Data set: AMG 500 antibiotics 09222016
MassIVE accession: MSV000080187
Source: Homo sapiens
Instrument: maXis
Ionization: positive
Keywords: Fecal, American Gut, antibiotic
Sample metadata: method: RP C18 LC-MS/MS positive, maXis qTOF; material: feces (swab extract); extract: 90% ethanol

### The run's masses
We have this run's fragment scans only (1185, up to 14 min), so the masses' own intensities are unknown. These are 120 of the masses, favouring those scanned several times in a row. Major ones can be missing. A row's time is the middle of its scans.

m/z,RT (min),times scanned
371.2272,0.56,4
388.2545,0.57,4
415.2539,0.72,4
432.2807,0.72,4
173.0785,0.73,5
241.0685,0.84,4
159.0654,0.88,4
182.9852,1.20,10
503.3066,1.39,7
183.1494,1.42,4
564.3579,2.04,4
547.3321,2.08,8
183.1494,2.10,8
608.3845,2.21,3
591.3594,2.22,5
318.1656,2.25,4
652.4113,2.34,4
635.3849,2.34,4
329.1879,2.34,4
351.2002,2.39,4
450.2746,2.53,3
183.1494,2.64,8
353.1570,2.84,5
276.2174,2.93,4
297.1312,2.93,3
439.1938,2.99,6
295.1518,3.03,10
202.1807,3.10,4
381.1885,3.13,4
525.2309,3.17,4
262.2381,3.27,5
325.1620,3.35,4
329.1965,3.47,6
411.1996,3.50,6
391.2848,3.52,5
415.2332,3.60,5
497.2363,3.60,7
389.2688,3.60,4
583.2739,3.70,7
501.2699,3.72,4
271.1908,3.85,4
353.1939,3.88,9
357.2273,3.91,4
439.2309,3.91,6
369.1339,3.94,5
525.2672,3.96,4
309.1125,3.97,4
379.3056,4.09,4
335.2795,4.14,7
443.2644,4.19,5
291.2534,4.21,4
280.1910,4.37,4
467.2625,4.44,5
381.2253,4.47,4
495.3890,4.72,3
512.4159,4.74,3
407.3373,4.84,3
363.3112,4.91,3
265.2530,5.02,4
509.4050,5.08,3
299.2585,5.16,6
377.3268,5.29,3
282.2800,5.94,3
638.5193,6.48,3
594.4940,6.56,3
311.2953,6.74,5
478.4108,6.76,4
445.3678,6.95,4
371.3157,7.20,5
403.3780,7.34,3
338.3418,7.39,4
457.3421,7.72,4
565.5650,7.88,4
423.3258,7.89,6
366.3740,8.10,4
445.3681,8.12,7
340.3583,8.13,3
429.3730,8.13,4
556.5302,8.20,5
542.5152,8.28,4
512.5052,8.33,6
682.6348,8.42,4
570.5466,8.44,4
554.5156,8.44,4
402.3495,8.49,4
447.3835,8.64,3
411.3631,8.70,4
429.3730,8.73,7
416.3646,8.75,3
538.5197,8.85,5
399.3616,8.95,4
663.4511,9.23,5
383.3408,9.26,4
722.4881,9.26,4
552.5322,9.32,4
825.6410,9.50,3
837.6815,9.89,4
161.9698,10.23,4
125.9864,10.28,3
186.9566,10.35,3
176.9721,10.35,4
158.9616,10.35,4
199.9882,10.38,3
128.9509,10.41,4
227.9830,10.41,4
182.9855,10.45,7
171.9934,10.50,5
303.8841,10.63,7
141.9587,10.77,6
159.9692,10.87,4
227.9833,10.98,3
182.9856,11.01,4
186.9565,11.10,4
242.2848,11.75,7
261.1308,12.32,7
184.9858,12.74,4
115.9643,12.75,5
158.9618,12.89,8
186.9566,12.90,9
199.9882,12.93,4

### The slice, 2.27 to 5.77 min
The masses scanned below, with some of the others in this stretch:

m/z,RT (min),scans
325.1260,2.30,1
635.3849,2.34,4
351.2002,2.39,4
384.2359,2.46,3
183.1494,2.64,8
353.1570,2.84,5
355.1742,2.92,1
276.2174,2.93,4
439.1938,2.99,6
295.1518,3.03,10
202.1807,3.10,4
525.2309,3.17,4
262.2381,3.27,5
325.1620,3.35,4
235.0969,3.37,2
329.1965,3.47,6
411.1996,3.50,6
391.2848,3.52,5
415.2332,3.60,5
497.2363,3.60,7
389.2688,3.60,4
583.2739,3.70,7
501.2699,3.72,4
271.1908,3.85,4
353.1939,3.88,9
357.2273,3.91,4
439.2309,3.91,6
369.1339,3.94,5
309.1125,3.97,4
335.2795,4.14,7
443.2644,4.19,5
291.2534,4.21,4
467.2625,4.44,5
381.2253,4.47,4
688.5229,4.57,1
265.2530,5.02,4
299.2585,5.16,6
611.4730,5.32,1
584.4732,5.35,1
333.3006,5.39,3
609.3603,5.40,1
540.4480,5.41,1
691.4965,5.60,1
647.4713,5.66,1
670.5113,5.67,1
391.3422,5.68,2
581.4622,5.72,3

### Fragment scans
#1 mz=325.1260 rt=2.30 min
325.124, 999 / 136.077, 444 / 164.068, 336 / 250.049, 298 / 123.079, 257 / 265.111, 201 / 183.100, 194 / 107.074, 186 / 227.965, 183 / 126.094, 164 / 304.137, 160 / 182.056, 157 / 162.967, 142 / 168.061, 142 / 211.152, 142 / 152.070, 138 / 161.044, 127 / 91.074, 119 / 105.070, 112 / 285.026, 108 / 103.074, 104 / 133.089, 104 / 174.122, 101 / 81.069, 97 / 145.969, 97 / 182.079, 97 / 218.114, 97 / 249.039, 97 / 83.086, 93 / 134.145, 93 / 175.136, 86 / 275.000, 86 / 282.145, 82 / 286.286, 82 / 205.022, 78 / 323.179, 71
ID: Low-mass fragments fit 105.070 C8H9+, 83.086 C6H11+, 81.069 C6H9+. No formula scored well. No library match.

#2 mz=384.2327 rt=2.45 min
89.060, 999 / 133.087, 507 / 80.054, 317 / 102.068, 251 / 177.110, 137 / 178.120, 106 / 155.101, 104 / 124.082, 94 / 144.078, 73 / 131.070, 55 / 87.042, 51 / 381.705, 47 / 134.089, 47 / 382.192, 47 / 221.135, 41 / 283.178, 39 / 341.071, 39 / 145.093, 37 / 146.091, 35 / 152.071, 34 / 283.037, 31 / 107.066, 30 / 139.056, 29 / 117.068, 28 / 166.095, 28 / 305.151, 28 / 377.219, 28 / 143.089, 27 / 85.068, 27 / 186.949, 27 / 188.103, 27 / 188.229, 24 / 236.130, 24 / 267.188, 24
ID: Low-mass fragments fit 133.087 C6H13O3+, 89.060 C4H9O2+. No formula scored well. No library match.

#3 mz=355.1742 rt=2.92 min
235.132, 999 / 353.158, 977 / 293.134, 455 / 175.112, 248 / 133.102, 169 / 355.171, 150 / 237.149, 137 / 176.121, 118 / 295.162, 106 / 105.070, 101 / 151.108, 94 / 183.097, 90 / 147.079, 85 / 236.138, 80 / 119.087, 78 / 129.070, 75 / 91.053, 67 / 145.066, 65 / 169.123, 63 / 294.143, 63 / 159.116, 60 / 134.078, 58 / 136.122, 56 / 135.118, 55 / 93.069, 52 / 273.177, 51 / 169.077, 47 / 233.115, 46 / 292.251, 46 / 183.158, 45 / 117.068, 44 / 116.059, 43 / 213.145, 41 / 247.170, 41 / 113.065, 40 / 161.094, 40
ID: Ion C18H27O7+, likely [M+H]+ of C18H26O7; structure open.
Chance of each structure for C18H26O7 [M+H]+: CC(=O)OCC(OC(C)=O)C(OC(C)=O)C1CC(C)=C(C)CC1C=O (0.19); none of these (0.81)
Annotated peaks: 247.170 C16H23O2+; 237.149 C14H21O3+; 235.132 C14H19O3+; 176.121 C12H16O+•; 175.112 C12H15O+; 169.123 C10H17O2+; 133.102 C10H13+; 129.070 C10H9+; 119.087 C9H11+; 105.070 C8H9+; 93.069 C7H9+

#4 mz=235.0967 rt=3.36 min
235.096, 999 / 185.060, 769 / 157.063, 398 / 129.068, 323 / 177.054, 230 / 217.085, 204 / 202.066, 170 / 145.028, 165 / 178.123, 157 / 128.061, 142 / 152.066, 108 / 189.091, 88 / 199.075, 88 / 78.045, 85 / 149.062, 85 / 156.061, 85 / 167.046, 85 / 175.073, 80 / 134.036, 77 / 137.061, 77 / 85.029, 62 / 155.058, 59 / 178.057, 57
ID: Ion C13H15O4+, likely [M+H]+ of C13H14O4; structure open.

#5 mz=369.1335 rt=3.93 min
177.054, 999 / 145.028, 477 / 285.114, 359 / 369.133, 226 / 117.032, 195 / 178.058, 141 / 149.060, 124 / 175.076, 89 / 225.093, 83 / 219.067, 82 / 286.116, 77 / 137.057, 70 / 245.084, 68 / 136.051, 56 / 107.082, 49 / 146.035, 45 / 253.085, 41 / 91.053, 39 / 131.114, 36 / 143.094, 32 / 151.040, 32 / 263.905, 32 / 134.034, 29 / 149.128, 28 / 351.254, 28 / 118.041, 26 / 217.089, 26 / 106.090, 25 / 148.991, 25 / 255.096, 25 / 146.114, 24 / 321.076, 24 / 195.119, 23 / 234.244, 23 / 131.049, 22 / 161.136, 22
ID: [M+H]+ of C21H20O6; best candidate, uncertain: curcumin, COc1cc(C=CC(=O)CC(=O)C=Cc2ccc(O)c(OC)c2)ccc1O.
Chance of each structure for C21H20O6 [M+H]+: curcumin, COc1cc(C=CC(=O)CC(=O)C=Cc2ccc(O)c(OC)c2)ccc1O (0.57); none of these (0.43)
Annotated peaks: 369.133 precursor; 285.114 C17H17O4+; 253.085 C16H13O3+; 177.054 C10H9O3+; 175.076 C11H11O2+; 149.060 C9H9O2+; 145.028 C9H5O2+

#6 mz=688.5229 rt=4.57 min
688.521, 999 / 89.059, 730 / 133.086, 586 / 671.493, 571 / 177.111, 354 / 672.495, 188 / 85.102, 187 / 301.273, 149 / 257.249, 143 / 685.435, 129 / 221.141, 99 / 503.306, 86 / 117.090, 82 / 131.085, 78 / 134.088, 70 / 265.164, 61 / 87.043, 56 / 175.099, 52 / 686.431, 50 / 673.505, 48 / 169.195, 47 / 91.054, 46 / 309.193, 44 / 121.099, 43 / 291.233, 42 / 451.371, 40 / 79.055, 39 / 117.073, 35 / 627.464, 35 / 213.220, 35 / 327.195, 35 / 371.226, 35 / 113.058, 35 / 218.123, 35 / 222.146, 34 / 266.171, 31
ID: Tentatively CCCCCCCCCCCCOCCOCCOCCOCCOCCOCCOCCOCCOCCOCCOCCO or a related isomer (C34H70O12, [M+NH4]+). Class: Organooxygen compounds.
Chance of each structure for C34H70O12 [M+NH4]+: CCCCCCCCCCCCOCCOCCOCCOCCOCCOCCOCCOCCOCCOCCOCCO (0.39); none of these (0.61)
Annotated peaks: 688.521 precursor; 671.493 C34H71O12+; 503.306 C22H47O12+; 327.195 C21H27O3+; 309.193 C14H29O7+; 301.273 C18H37O3+; 291.233 C19H31O2+; 265.164 C12H25O6+; 257.249 C16H33O2+; 221.141 C13H19NO2+•; 213.220 C14H29O+; 169.195 C12H25+; 133.086 C6H13O3+; 131.085 C10H11+; 117.090 C6H13O2+; 91.054 C7H7+; 89.059 C4H9O2+; 79.055 C6H7+

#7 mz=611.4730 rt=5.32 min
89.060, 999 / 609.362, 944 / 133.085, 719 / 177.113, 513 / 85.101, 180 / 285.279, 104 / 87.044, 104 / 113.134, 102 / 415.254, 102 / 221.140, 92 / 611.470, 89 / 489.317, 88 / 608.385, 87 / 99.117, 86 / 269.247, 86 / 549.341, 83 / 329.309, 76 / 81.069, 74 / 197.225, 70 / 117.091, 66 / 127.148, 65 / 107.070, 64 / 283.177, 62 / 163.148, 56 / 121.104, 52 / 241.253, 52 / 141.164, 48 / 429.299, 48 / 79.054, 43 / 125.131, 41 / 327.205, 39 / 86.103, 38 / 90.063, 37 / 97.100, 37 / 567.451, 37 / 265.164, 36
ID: Tentatively CCCCCCCCCCCCCCOCCOCCOCCOCCOCCOCCOCCOCCOCCO or a related isomer (C32H66O10, [M+H]+). Class: Organooxygen compounds.
Chance of each structure for C32H66O10 [M+H]+: CCCCCCCCCCCCCCOCCOCCOCCOCCOCCOCCOCCOCCOCCO (0.40); none of these (0.60)
Annotated peaks: 611.470 precursor; 415.254 C18H39O10+; 285.279 C18H37O2+; 283.177 C12H27O7+; 269.247 C17H33O2+; 241.253 C16H33O+; 221.140 C10H21O5+; 177.113 C8H17O4+; 163.148 C12H19+; 141.164 C10H21+; 133.085 C6H13O3+; 127.148 C9H19+; 117.091 C6H13O2+; 107.070 C4H11O3+; 99.117 C7H15+; 89.060 C4H9O2+; 87.044 C4H7O2+; 85.101 C6H13+; 81.069 C6H9+; 79.054 C6H7+

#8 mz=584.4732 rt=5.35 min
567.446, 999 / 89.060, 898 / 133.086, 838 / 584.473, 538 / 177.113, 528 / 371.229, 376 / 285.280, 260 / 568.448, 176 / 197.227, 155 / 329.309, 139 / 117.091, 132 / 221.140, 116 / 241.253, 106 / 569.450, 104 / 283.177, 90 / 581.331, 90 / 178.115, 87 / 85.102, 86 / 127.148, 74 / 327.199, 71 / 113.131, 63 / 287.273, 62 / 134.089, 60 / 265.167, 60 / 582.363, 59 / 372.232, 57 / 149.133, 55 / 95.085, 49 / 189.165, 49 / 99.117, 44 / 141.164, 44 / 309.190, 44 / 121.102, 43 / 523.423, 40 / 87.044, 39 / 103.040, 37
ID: Tentatively CCCCCCCCCCCCCCOCCOCCOCCOCCOCCOCCOCCOCCO or a related isomer (C30H62O9, [M+NH4]+). Class: Organooxygen compounds.
Annotated peaks: 584.473 precursor; 567.446 C30H63O9+; 523.423 C28H59O8+; 371.229 C16H35O9+; 309.190 C14H29O7+; 287.273 C21H35+; 285.280 C18H37O2+; 283.177 C12H27O7+; 241.253 C16H33O+; 221.140 C10H21O5+; 197.227 C14H29+; 189.165 C14H21+; 177.113 C8H17O4+; 149.133 C11H17+; 141.164 C10H21+; 133.086 C6H13O3+; 127.148 C9H19+; 121.102 C9H13+; 117.091 C6H13O2+; 99.117 C7H15+; 95.085 C7H11+; 89.060 C4H9O2+; 85.102 C6H13+

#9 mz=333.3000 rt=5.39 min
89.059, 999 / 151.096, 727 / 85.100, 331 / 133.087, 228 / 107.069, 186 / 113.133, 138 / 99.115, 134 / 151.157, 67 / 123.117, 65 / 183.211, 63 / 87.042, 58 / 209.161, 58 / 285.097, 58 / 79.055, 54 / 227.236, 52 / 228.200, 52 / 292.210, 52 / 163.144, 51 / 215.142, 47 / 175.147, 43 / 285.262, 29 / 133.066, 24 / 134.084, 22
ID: Tentatively 2-[2-(2-tridecoxyethoxy)ethoxy]ethanol, CCCCCCCCCCCCCOCCOCCOCCO or a related isomer (C19H40O4, [M+H]+). Class: Organooxygen compounds.
Annotated peaks: 183.211 C13H27+; 151.096 C6H15O4+; 123.117 C9H15+; 113.133 C8H17+; 85.100 C6H13+; 79.055 C6H7+

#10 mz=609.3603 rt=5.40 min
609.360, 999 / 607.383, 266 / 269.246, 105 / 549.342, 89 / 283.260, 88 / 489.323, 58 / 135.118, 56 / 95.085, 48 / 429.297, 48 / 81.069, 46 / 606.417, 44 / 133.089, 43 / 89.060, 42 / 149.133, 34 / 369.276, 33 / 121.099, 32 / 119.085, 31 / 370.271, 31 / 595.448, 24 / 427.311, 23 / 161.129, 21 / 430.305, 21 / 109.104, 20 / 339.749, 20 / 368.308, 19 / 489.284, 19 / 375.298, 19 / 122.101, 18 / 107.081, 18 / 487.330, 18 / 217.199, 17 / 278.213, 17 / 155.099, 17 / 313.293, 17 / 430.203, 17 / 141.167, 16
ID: Ion formula probably C33H53O10+. A better scan would help confirm this.

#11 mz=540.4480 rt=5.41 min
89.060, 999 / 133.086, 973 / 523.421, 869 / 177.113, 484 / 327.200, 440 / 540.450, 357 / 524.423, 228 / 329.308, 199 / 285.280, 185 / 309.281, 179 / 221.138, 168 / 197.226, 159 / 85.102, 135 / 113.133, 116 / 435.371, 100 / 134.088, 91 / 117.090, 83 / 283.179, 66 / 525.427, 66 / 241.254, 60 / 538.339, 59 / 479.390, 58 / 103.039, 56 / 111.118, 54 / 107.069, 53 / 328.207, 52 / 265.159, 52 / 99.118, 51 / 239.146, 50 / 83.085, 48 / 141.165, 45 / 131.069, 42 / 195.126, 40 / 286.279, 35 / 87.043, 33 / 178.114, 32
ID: Tentatively CCCCCCCCCCCCCCOCCOCCOCCOCCOCCOCCOCCO or a related isomer (C28H58O8, [M+NH4]+). Class: Organooxygen compounds.
Annotated peaks: 540.450 precursor; 523.421 C28H59O8+; 327.200 C14H31O8+; 285.280 C18H37O2+; 241.254 C16H33O+; 197.226 C14H29+; 113.133 C8H17+; 103.039 C4H7O3+; 85.102 C6H13+; 83.085 C6H11+

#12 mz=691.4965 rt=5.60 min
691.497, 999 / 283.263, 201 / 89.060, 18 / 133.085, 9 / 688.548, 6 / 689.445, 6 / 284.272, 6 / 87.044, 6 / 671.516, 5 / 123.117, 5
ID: Ion C35H72NaO11+, likely [M+Na]+ of C35H72O11; structure open. This ion alone may not settle the call.
Annotated peaks: 691.497 precursor; 283.263 C18H35O2+; 133.085 C6H13O3+; 89.060 C4H9O2+

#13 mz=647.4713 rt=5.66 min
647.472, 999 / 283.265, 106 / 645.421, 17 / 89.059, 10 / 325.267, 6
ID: Ion C33H68NaO10+, likely [M+Na]+ of C33H68O10; structure open. Class: Organooxygen compounds. This ion alone may not settle the call.
Annotated peaks: 647.472 precursor; 283.265 C18H35O2+

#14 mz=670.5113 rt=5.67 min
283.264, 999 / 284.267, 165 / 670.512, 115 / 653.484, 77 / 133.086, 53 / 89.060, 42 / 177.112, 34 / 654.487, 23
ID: Likely CCCCCCCCCCCCCCCC(=O)OCCOCCOCCOCCOCCOCCOCCOCCOCCO or a close isomer (C34H68O11, [M+NH4]+). Class: Fatty Acyls.
Annotated peaks: 670.512 precursor; 653.484 C34H69O11+; 283.264 C18H35O2+; 133.086 C6H13O3+; 89.060 C4H9O2+

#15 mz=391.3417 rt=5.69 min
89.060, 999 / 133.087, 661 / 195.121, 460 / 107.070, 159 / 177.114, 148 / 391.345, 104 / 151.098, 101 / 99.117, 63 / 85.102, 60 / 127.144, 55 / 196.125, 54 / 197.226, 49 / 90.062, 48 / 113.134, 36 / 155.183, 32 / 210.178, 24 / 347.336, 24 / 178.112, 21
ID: Likely 2-[2-[2-(2-tetradecoxyethoxy)ethoxy]ethoxy]ethanol, CCCCCCCCCCCCCCOCCOCCOCCOCCO or a close isomer (C22H46O5, [M+H]+). Class: Organooxygen compounds.
Annotated peaks: 391.345 precursor; 197.226 C14H29+; 151.098 C6H15O4+; 107.070 C4H11O3+; 99.117 C7H15+; 85.102 C6H13+

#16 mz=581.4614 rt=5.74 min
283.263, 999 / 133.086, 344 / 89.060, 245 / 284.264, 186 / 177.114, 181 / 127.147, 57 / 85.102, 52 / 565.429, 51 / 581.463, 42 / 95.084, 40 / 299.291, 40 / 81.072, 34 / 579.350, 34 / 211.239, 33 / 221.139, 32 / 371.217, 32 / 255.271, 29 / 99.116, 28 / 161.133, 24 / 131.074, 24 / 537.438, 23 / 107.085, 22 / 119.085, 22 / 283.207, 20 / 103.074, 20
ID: Ion C31H65O9+, likely [M+H]+ of C31H64O9; structure open. Class: Organooxygen compounds.
Chance of each structure for C31H64O9 [M+H]+: CCCCCCCCCCCCCCCOCCOCCOCCOCCOCCOCCOCCOCCO (0.47); none of these (0.53)
Annotated peaks: 581.463 precursor; 565.429 C30H61O9+; 283.263 C18H35O2+; 85.102 C6H13+

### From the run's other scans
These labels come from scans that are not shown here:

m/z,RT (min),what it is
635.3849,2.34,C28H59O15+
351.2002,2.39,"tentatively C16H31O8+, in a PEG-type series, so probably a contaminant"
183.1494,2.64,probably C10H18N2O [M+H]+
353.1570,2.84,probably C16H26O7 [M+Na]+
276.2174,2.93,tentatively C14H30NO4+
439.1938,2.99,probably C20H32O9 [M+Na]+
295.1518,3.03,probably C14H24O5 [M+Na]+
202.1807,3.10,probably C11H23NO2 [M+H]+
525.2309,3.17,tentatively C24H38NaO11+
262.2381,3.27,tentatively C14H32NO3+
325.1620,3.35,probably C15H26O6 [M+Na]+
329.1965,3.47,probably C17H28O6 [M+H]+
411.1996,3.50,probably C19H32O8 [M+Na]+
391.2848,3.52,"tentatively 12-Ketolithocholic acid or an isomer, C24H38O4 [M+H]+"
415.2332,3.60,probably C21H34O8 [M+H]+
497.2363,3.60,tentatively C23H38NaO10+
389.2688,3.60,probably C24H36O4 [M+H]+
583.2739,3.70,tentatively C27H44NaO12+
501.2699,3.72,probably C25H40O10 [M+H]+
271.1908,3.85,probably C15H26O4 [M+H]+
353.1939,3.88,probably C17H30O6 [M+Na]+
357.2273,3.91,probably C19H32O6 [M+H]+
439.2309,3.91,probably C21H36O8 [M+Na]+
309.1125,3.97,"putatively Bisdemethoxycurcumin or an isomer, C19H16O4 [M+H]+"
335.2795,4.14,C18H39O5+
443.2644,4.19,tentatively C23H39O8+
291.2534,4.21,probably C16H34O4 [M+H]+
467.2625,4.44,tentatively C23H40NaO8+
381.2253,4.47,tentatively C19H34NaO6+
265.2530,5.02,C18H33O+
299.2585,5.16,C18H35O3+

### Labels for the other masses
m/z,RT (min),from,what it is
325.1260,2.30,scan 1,unknown
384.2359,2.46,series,"likely a PEG-type polymer or detergent, in a series with steps of C2H4O"
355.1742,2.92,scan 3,probably C18H26O7 [M+H]+
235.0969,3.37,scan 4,probably C13H14O4 [M+H]+
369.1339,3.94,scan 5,"tentatively curcumin, C21H20O6 [M+H]+"
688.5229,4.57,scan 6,"tentatively CCCCCCCCCCCCOCCOCCOCCOCCOCCOCCOCCOCCOCCOCCOCCO or an isomer, C34H70O12 [M+NH4]+, usually a lab contaminant"
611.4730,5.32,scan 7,"tentatively CCCCCCCCCCCCCCOCCOCCOCCOCCOCCOCCOCCOCCOCCO or an isomer, C32H66O10 [M+H]+, usually a lab contaminant"
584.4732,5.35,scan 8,"tentatively CCCCCCCCCCCCCCOCCOCCOCCOCCOCCOCCOCCOCCO or an isomer, C30H62O9 [M+NH4]+, usually a lab contaminant"
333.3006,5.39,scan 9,"tentatively 2-[2-(2-tridecoxyethoxy)ethoxy]ethanol or an isomer, C19H40O4 [M+H]+, usually a lab contaminant"
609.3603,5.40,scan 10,tentatively C33H53O10+
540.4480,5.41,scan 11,"tentatively CCCCCCCCCCCCCCOCCOCCOCCOCCOCCOCCOCCO or an isomer, C28H58O8 [M+NH4]+, usually a lab contaminant"
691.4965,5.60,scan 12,probably C35H72O11 [M+Na]+
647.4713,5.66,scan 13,probably C33H68O10 [M+Na]+
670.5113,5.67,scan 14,"likely CCCCCCCCCCCCCCCC(=O)OCCOCCOCCOCCOCCOCCOCCOCCOCCO or an isomer, C34H68O11 [M+NH4]+, usually a lab contaminant"
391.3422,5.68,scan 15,"likely 2-[2-[2-(2-tetradecoxyethoxy)ethoxy]ethoxy]ethanol or an isomer, C22H46O5 [M+H]+, usually a lab contaminant"
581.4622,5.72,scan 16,probably C31H64O9 [M+H]+